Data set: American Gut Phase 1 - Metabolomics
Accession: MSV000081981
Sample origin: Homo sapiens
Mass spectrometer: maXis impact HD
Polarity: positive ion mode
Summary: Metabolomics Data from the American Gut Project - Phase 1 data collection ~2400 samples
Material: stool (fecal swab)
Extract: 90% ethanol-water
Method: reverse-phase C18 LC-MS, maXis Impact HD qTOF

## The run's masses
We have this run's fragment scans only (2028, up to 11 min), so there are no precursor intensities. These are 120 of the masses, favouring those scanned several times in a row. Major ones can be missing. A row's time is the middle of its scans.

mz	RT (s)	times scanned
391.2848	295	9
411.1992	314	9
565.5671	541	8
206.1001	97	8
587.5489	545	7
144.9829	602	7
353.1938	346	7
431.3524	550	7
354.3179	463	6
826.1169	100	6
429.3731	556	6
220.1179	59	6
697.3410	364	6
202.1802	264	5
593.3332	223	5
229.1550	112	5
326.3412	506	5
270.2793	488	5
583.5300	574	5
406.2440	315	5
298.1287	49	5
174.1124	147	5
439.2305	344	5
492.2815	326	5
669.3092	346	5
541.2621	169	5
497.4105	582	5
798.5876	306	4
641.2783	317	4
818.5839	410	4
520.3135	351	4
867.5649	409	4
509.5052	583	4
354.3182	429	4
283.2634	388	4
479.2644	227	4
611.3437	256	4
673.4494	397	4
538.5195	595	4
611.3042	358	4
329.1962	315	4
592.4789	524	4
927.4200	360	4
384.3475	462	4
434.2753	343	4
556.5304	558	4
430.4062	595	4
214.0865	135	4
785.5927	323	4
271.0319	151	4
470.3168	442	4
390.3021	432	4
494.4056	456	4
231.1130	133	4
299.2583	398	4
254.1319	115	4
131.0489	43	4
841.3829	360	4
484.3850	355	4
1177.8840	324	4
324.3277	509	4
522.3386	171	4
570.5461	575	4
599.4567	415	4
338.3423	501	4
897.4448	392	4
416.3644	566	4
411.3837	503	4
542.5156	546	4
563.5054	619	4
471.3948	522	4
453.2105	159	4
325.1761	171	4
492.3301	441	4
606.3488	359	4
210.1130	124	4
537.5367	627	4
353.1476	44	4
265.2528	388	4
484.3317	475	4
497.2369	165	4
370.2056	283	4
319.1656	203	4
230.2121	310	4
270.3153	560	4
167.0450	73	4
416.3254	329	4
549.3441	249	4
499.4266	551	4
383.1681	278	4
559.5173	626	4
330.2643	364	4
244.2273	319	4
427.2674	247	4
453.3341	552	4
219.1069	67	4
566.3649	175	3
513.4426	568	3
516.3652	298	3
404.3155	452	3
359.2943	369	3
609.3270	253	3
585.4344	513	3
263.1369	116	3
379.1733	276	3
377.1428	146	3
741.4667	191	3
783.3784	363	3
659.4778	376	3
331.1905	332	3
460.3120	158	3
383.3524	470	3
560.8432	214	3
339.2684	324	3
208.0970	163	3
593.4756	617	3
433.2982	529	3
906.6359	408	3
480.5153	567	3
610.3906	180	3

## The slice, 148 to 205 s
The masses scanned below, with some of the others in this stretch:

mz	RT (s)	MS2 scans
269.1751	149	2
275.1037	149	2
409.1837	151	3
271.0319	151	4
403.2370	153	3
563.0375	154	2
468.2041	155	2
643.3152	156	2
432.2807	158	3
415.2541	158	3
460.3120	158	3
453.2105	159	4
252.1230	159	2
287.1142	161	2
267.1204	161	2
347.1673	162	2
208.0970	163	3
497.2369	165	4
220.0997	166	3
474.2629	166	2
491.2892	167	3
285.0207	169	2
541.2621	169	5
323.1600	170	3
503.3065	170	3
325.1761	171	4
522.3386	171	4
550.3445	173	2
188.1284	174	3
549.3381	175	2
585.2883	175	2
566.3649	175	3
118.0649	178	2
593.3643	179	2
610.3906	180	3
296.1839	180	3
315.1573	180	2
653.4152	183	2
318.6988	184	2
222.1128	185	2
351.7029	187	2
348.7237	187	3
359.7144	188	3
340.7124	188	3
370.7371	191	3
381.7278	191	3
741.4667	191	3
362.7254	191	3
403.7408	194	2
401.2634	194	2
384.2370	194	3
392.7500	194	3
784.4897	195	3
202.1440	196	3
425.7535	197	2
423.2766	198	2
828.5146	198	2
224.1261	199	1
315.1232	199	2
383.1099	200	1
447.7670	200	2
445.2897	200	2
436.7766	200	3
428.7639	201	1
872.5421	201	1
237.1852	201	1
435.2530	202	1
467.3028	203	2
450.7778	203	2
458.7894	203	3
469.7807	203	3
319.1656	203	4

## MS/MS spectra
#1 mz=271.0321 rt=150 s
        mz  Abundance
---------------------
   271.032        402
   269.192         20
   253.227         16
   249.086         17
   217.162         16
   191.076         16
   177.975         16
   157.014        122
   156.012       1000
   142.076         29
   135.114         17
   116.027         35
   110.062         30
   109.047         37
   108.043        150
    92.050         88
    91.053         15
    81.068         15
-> [M+H]+ of C9H10N4O2S2: sulfamethizole, Cc1nnc(NS(=O)(=O)c2ccc(N)cc2)s1. (p = 0.91). Likely class: Benzene and substituted derivatives.
Peaks:
  271.032 precursor
  156.012 C6H6NO2S+ (*S(=O)(=O)c1ccc(N)cc1)
  108.043 C6H6NO+
  92.050 C6H6N+ (*c1ccc(N)cc1)
Candidates for C9H10N4O2S2 [M+H]+, with the chance of each:
  sulfamethizole, Cc1nnc(NS(=O)(=O)c2ccc(N)cc2)s1 91%
  none of these 9%

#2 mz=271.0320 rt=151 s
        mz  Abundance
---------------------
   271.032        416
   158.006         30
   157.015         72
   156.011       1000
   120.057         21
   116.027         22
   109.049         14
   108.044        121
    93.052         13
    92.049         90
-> sulfamethizole, C9H10N4O2S2, [M+H]+, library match (level 2). SMILES Cc1nnc(NS(=O)(=O)c2ccc(N)cc2)s1. (Benzenoids / Benzene and substituted derivatives).
Peaks:
  271.032 precursor
  156.011 C6H6NO2S+ (*S(=O)(=O)c1ccc(N)cc1)
  116.027 C3H6N3S+
  108.044 C6H6NO+
  92.049 C6H6N+ (*c1ccc(N)cc1)

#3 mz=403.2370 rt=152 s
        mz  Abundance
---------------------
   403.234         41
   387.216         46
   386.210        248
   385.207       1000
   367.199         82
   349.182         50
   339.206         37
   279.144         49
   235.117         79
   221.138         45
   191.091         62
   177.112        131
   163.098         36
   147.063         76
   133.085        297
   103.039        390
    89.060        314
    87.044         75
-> Probably not a sample metabolite as such: magnesium adduct ion, MgC14H36N4O6Na+. (p = 0.73)

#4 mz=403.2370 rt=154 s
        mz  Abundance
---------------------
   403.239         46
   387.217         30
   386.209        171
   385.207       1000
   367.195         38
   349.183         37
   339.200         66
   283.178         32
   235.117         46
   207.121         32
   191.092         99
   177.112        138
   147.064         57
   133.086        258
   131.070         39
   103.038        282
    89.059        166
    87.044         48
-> Probably not a sample metabolite as such: magnesium adduct ion, MgC14H36N4O6Na+. (p = 0.73)

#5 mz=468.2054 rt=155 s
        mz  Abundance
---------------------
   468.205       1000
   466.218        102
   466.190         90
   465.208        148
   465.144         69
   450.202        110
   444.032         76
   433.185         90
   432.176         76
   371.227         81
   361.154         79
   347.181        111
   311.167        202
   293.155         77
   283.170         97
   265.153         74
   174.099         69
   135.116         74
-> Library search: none. Formula: undetermined. Small ions: 135.116 C10H15+.

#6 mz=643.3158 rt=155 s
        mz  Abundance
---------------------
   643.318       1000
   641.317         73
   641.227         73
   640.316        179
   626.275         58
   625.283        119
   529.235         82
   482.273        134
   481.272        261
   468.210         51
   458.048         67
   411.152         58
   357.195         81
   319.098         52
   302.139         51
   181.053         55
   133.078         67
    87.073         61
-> Best ion formula, uncertain: C26H52NaO16+. This scan alone may not settle the call.

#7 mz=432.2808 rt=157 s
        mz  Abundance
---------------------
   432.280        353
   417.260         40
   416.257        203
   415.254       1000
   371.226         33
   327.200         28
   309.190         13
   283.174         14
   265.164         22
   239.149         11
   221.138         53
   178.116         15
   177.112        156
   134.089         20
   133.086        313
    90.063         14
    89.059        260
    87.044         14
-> [M+NH4]+ of C18H38O10, probably Nonaethylene glycol, OCCOCCOCCOCCOCCOCCOCCOCCOCCO. (p = 0.87). Likely class: Organooxygen compounds.
Peaks:
  432.280 precursor
  415.254 C18H39O10+ loss of NH3
  221.138 C10H21O5+ (*CCOCCOCCOCCOCCO)
  177.112 C8H17O4+ (*CCOCCOCCOCCO)
  133.086 C6H13O3+ (*CCOCCOCCO)
  89.059 C4H9O2+ (*CCOCCO)
Candidates for C18H38O10 [M+NH4]+, with the chance of each:
  Nonaethylene glycol, OCCOCCOCCOCCOCCOCCOCCOCCOCCO 87%
  none of these 13%

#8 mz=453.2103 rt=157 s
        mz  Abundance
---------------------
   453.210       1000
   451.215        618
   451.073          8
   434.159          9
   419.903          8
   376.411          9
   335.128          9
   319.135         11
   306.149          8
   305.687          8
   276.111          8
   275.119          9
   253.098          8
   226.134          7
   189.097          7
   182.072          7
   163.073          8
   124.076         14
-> Comes out with scan 7, and the two masses fit one molecule, C18H38O10, as [M+NH4]+ there and [M+K]+ here. The ion is then C18H38KO10+.

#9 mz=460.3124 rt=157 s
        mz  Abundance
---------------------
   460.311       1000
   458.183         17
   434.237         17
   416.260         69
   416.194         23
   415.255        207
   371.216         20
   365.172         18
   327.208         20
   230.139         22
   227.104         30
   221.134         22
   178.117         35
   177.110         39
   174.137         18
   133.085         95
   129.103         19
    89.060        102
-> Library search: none. Formula: undetermined. Neutral losses: C2H7N to 415.255. Small ions: 129.103 C6H13N2O+, 89.060 C4H9O2+.

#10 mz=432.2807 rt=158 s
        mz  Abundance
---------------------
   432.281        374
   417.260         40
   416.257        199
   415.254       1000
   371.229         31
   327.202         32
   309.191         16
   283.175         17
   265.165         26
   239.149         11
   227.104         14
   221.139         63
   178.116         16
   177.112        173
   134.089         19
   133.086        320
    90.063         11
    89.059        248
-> [M+NH4]+ of C18H38O10, probably Nonaethylene glycol, OCCOCCOCCOCCOCCOCCOCCOCCOCCO. (p = 0.87). Likely class: Organooxygen compounds.
Peaks:
  432.281 precursor
  415.254 C18H39O10+ loss of NH3
  221.139 C10H21O5+ (*CCOCCOCCOCCOCCO)
  177.112 C8H17O4+ (*CCOCCOCCOCCO)
  133.086 C6H13O3+ (*CCOCCOCCO)
  89.059 C4H9O2+ (*CCOCCO)
Candidates for C18H38O10 [M+NH4]+, with the chance of each:
  Nonaethylene glycol, OCCOCCOCCOCCOCCOCCOCCOCCOCCO 87%
  none of these 13%

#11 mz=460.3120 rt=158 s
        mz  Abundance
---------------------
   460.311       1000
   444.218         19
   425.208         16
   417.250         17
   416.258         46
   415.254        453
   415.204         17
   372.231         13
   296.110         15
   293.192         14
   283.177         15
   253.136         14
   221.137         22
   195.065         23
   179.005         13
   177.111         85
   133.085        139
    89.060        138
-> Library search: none. Formula: undetermined. Neutral losses: C2H7N to 415.254. Small ions: 89.060 C4H9O2+.

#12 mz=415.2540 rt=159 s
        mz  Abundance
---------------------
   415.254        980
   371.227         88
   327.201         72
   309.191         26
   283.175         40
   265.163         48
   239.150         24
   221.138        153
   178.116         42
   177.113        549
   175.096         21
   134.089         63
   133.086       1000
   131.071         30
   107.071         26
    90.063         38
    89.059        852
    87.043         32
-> Elutes with scan 7, and together they fit one molecule, C18H38O10, as [M+NH4]+ there and [M+H]+ here. [M+H]+ of Nonaethylene glycol (C18H38O10); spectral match. OCCOCCOCCOCCOCCOCCOCCOCCOCCO. Compound class: Organooxygen compounds.
Peaks:
  415.254 precursor
  371.227 C16H35O9+ loss of C2H4O
  327.201 C14H31O8+ (*OCCOCCOCCOCCOCCOCCOCCO)
  309.191 C14H29O7+ (*CCOCCOCCOCCOCCOCCOCCO)
  283.175 C12H27O7+ (*OCCOCCOCCOCCOCCOCCO)
  221.138 C10H21O5+ (*CCOCCOCCOCCOCCO)
  177.113 C8H17O4+ (*CCOCCOCCOCCO)
  175.096 C8H15O4+
  133.086 C6H13O3+ (*CCOCCOCCO)
  131.071 C6H11O3+
  107.071 C4H11O3+ (*OCCOCCO)
  89.059 C4H9O2+ (*CCOCCO)
  87.043 C4H7O2+

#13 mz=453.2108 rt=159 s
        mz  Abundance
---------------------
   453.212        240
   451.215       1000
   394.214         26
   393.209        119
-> Elutes with scan 7, and the two masses fit one molecule, C18H38O10, as [M+NH4]+ there and [M+K]+ here. So this ion is probably C18H38KO10+.

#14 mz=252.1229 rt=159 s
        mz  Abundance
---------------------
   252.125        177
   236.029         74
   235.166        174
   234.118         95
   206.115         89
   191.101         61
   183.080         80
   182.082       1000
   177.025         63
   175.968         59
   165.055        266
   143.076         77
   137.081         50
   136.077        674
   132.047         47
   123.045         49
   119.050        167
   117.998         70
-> Ion C13H18NO4+, likely [M+H]+ of C13H17NO4; structure open. This scan alone may not settle the call. (p = 0.88).
Peaks:
  252.125 precursor
  182.082 C9H12NO3+ loss of C4H6O
  165.055 C9H9O3+ loss of C4H9NO
  123.045 C7H7O2+
  119.050 C8H7O+
Candidates for C13H17NO4 [M+H]+, with the chance of each:
  Tyr-C4:0, CCCC(=O)NC(Cc1ccc(O)cc1)C(=O)O 29%
  CC(C)C(=O)NC(Cc1ccc(O)cc1)C(=O)O 7%
  none of these 64%

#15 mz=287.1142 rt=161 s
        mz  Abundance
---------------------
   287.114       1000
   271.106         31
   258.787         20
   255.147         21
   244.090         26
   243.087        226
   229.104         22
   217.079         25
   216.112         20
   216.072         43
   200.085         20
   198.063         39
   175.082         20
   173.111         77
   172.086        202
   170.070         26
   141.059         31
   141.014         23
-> Best ion formula, uncertain: C14H15N4O3+.

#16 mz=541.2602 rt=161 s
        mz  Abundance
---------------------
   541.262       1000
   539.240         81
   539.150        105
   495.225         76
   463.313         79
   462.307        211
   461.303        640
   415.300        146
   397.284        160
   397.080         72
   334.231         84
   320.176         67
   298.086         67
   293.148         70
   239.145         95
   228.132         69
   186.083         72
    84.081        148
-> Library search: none. Formula: undetermined. Neutral losses: SO3 to 461.303. Small ions: 84.081 C5H10N+.

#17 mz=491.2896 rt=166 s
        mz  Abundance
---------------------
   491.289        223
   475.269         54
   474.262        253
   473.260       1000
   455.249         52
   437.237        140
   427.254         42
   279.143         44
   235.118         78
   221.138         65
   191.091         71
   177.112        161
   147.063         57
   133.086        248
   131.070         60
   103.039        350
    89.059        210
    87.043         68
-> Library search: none. Formula: undetermined. Small ions: 133.086 C6H13O3+, 131.070 C6H11O3+, 103.039 C4H7O3+, 89.059 C4H9O2+.

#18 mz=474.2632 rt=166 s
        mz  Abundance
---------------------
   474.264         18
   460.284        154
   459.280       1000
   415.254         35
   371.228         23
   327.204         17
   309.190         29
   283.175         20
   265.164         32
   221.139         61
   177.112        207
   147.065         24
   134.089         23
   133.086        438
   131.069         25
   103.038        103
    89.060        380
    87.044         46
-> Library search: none. Formula: undetermined. Small ions: 133.086 C6H13O3+, 89.060 C4H9O2+.

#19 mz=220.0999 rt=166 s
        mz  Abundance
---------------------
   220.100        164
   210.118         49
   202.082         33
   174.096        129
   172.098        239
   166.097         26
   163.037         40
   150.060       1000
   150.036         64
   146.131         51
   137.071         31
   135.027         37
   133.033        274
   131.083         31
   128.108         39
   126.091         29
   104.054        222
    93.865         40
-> Best ion formula, uncertain: C9H18NO3S+. The call may need more than this one scan.

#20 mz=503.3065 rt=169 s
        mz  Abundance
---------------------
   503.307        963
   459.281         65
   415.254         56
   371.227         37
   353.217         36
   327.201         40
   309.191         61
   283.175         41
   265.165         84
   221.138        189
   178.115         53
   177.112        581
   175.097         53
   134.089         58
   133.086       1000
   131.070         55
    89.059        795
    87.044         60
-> [M+H]+ of undecaethylene glycol (C22H46O12); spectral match. OCCOCCOCCOCCOCCOCCOCCOCCOCCOCCOCCO. Class: Organic oxygen compounds / Organooxygen compounds.
Peaks:
  503.307 precursor
  459.281 C20H43O11+ loss of C2H4O
  327.201 C14H31O8+ (*OCCOCCOCCOCCOCCOCCOCCO)
  283.175 C12H27O7+ (*OCCOCCOCCOCCOCCOCCO)
  265.165 C12H25O6+ (*CCOCCOCCOCCOCCOCCO)
  221.138 C10H21O5+ (*CCOCCOCCOCCOCCO)
  177.112 C8H17O4+ (*CCOCCOCCOCCO)
  175.097 C8H15O4+
  133.086 C6H13O3+ (*CCOCCOCCO)
  131.070 C6H11O3+
  89.059 C4H9O2+ (*CCOCCO)
  87.044 C4H7O2+

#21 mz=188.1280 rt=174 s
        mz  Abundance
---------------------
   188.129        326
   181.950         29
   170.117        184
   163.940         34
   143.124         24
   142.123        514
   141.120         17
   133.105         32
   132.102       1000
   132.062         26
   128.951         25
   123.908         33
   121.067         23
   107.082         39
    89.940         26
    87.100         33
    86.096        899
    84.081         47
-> Ion C9H18NO3+, likely [M+H]+ of C9H17NO3; structure open. (p = 0.95). Likely class: Carboxylic acids and derivatives.
Peaks:
  188.129 precursor
  170.117 C9H16NO2+ loss of H2O
  142.123 C8H16NO+ loss of CH2O2
  132.102 C6H14NO2+ loss of C3H4O
  86.096 C5H12N+
  84.081 C5H10N+
Candidates for C9H17NO3 [M+H]+, with the chance of each:
  4-methyl-2-(propanoylamino)pentanoic acid, CCC(=O)NC(CC(C)C)C(=O)O 21%
  none of these 79%

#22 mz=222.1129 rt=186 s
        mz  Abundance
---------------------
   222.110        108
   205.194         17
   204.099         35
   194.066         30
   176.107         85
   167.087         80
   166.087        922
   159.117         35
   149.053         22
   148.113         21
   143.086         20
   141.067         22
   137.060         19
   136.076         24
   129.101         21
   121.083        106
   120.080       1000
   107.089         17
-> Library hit: CCC(=O)NC(Cc1ccccc1)C(=O)O; C12H15NO3; [M+H]+.
Peaks:
  176.107 C11H14NO+ loss of CH2O2
  166.087 C9H12NO2+ (*NC(Cc1ccccc1)C(=O)O)
  148.113 C10H14N+ loss of C2H2O3
  120.080 C8H10N+ phenylalanine immonium

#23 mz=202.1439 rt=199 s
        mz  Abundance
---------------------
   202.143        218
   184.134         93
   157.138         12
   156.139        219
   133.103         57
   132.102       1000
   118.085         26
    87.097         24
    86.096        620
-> Ion C10H20NO3+, likely [M+H]+ of C10H19NO3; structure open. (p = 0.83). Likely class: Carboxylic acids and derivatives.
Peaks:
  202.143 precursor
  184.134 C10H18NO2+ loss of H2O
  156.139 C9H18NO+ loss of CH2O2
  132.102 C6H14NO2+ loss of C4H6O
  86.096 C5H12N+
Candidates for C10H19NO3 [M+H]+, with the chance of each:
  3-methyl-2-(2-methylpropanoylamino)pentanoic acid, CCC(C)C(NC(=O)C(C)C)C(=O)O 6%
  C4:0 N-Acyl Leucine, CCCC(=O)NC(CC(C)C)C(=O)O 4%
  none of these 90%

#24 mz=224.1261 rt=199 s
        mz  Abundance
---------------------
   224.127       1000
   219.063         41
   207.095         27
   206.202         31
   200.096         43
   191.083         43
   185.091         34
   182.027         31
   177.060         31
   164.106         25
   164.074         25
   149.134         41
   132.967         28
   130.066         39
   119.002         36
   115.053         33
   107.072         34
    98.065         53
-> Appears at about the same time as scan 23, and the two masses fit one molecule, C10H19NO3, as [M+H]+ there and [M+Na]+ here. That would make the ion C10H19NNaO3+.

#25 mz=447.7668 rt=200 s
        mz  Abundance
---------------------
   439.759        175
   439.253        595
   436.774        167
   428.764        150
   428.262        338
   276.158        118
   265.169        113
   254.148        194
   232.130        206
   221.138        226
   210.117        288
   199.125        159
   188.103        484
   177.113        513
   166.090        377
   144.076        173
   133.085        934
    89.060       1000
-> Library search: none. Formula: undetermined. Small ions: 133.085 C6H13O3+, 89.060 C4H9O2+.

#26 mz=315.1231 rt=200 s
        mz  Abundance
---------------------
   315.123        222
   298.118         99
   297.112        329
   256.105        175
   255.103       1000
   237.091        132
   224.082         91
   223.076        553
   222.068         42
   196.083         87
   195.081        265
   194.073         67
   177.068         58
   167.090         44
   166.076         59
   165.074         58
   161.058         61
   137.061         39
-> Ion C18H19O5+, likely [M+H]+ of C18H18O5; structure open. (p = 0.73).
Peaks:
  315.123 precursor
  297.112 C18H17O4+ loss of H2O
  237.091 C16H13O2+ loss of C2H6O3
  223.076 C15H11O2+ loss of C3H8O3
  195.081 C14H11O+

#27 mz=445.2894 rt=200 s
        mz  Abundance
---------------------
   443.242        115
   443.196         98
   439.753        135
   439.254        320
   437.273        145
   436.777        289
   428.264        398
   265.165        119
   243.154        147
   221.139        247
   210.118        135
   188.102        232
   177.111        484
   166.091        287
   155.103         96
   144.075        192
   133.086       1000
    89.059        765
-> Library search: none. Formula: undetermined. Small ions: 133.086 C6H13O3+, 89.059 C4H9O2+.

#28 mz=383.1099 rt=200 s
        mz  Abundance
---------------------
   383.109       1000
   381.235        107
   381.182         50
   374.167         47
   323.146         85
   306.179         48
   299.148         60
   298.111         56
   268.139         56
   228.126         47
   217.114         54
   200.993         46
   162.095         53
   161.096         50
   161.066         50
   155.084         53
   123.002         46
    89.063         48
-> Best ion formula, uncertain: C19H20NaO7+. Another ion of the same compound would help confirm this.

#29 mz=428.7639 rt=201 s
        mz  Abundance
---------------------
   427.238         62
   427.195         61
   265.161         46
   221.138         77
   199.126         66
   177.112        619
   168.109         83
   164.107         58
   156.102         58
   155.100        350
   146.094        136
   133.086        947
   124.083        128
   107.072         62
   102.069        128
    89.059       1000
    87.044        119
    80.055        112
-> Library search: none. Formula: undetermined. Small ions: 164.107 C10H14NO+, 133.086 C6H13O3+, 89.059 C4H9O2+, 87.044 C4H7O2+.

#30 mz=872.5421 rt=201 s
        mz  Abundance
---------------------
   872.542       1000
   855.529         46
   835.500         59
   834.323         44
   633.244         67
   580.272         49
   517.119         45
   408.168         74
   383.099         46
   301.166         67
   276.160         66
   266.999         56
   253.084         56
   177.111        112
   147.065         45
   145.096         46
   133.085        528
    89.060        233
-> Ion C38H82NO20+, likely [M+NH4]+ of C38H78O20; structure open. (p = 0.74).
Peaks:
  872.542 precursor
  301.166 C18H23NO3+•
  276.160 C16H22NO3+
  177.111 C8H17O4+
  147.065 C6H11O4+
  133.085 C6H13O3+
  89.060 C4H9O2+
Candidates for C38H78O20 [M+NH4]+, with the chance of each:
  OCCOCCOCCOCCOCCOCCOCCOCCOCCOCCOCCOCCOCCOCCOCCOCCOCCOCCOCCO 39%
  none of these 61%

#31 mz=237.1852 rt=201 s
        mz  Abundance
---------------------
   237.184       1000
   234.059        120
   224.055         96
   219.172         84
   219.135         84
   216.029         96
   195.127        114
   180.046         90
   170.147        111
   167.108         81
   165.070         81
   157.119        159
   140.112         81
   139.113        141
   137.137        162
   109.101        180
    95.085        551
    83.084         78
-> Ion formula C15H25O2+; adduct and structure open.

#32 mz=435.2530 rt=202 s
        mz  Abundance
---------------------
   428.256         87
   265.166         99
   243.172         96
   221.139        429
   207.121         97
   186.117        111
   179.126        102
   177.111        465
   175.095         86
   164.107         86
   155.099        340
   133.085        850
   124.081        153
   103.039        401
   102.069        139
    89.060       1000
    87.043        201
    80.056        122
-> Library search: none. Formula: undetermined. Small ions: 164.107 C10H14NO+, 103.039 C4H7O3+, 89.060 C4H9O2+.

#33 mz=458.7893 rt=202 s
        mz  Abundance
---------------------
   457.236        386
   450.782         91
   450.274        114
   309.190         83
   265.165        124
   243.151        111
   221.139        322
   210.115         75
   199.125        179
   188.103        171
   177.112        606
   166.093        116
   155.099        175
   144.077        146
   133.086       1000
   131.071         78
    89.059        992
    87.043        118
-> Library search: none. Formula: undetermined. Small ions: 133.086 C6H13O3+, 131.071 C6H11O3+, 89.059 C4H9O2+.

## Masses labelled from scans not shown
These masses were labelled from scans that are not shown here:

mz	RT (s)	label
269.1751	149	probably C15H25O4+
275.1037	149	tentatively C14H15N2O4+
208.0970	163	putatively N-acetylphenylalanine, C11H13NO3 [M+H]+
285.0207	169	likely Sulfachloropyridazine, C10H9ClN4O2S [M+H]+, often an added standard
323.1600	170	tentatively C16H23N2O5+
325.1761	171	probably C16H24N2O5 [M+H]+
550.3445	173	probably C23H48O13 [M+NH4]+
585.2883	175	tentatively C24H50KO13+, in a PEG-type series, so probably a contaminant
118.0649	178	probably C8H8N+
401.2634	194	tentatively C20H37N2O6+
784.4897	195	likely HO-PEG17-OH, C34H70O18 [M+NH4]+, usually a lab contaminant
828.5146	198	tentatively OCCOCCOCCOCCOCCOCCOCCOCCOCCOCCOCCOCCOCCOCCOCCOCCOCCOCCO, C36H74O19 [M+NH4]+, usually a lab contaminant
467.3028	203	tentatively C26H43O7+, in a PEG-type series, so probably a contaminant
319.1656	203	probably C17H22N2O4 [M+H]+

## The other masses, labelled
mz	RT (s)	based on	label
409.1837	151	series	probably a PEG-type polymer or detergent, one of a series 44.026 Da apart in neutral mass
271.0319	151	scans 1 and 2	sulfamethizole, C9H10N4O2S2 [M+H]+, often an added standard
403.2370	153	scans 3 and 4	probably a magnesium adduct ion, in a PEG-type series, so probably a contaminant
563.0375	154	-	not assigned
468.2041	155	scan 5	not assigned
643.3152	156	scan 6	tentatively C26H52NaO16+
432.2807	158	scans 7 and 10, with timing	probably [M+NH4]+ of the molecule that gives 415.2541 (putatively Nonaethylene glycol), usually a lab contaminant
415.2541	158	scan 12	putatively Nonaethylene glycol, C18H38O10 [M+H]+, usually a lab contaminant
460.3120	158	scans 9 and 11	not assigned
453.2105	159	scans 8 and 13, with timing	probably [M+K]+ of the molecule that gives 415.2541 (putatively Nonaethylene glycol), usually a lab contaminant
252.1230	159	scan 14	probably C13H17NO4 [M+H]+
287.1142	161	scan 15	tentatively C14H15N4O3+
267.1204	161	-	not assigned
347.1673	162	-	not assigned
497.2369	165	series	probably a PEG-type polymer or detergent, one of a series 44.026 Da apart in neutral mass
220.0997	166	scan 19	tentatively C9H18NO3S+
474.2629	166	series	probably a PEG-type polymer or detergent, one of a series 44.026 Da apart in neutral mass
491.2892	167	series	probably a PEG-type polymer or detergent, one of a series 44.026 Da apart in neutral mass
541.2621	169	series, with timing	probably [M+K]+ of the molecule that gives 503.3065 (putatively undecaethylene glycol), usually a lab contaminant
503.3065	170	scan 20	putatively undecaethylene glycol, C22H46O12 [M+H]+, usually a lab contaminant
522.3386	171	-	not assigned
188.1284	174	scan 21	probably C9H17NO3 [M+H]+
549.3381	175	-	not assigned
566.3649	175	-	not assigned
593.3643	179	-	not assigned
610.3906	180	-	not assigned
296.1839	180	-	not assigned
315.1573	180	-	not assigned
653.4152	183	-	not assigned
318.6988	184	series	probably a PEG-type polymer or detergent, one of a series 44.026 Da apart in neutral mass
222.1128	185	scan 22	putatively CCC(=O)NC(Cc1ccccc1)C(=O)O, C12H15NO3 [M+H]+
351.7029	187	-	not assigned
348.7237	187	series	probably a PEG-type polymer or detergent, one of a series 44.026 Da apart in neutral mass
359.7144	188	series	probably a PEG-type polymer or detergent, one of a series 44.026 Da apart in neutral mass
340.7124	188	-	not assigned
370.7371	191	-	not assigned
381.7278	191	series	probably a PEG-type polymer or detergent, one of a series 44.026 Da apart in neutral mass
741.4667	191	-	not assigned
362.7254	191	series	probably a PEG-type polymer or detergent, one of a series 44.026 Da apart in neutral mass
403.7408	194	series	probably a PEG-type polymer or detergent, one of a series 44.026 Da apart in neutral mass
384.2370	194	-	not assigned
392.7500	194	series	probably a PEG-type polymer or detergent, one of a series 44.026 Da apart in neutral mass
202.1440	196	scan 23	probably C10H19NO3 [M+H]+
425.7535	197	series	probably a PEG-type polymer or detergent, one of a series 44.026 Da apart in neutral mass
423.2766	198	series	probably a PEG-type polymer or detergent, one of a series 44.026 Da apart in neutral mass
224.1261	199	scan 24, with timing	probably [M+Na]+ of the molecule that gives 202.1440 (C10H19NO3)
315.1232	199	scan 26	probably C18H18O5 [M+H]+
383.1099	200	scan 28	tentatively C19H20NaO7+
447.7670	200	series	probably a PEG-type polymer or detergent, one of a series 44.026 Da apart in neutral mass
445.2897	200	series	probably a PEG-type polymer or detergent, one of a series 44.026 Da apart in neutral mass
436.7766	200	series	probably a PEG-type polymer or detergent, one of a series 44.026 Da apart in neutral mass
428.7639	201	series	probably a PEG-type polymer or detergent, one of a series 44.026 Da apart in neutral mass
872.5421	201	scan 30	probably C38H78O20 [M+NH4]+
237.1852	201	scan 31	probably C15H25O2+
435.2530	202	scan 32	not assigned
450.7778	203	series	probably a PEG-type polymer or detergent, one of a series 44.026 Da apart in neutral mass
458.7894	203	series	probably a PEG-type polymer or detergent, one of a series 44.026 Da apart in neutral mass
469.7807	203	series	probably a PEG-type polymer or detergent, one of a series 44.026 Da apart in neutral mass

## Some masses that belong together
- At 158 s, 3 masses probably come from one molecule, putatively Nonaethylene glycol (C18H38O10), usually a lab contaminant: 415.2541 [M+H]+, 432.2807 [M+NH4]+ and 453.2105 [M+K]+.
- At 170 s, 2 masses probably come from one molecule, putatively undecaethylene glycol (C22H46O12), usually a lab contaminant: 503.3065 [M+H]+ and 541.2621 [M+K]+.
- At 196 s, 2 masses probably come from one molecule, C10H19NO3: 202.1440 [M+H]+ and 224.1261 [M+Na]+.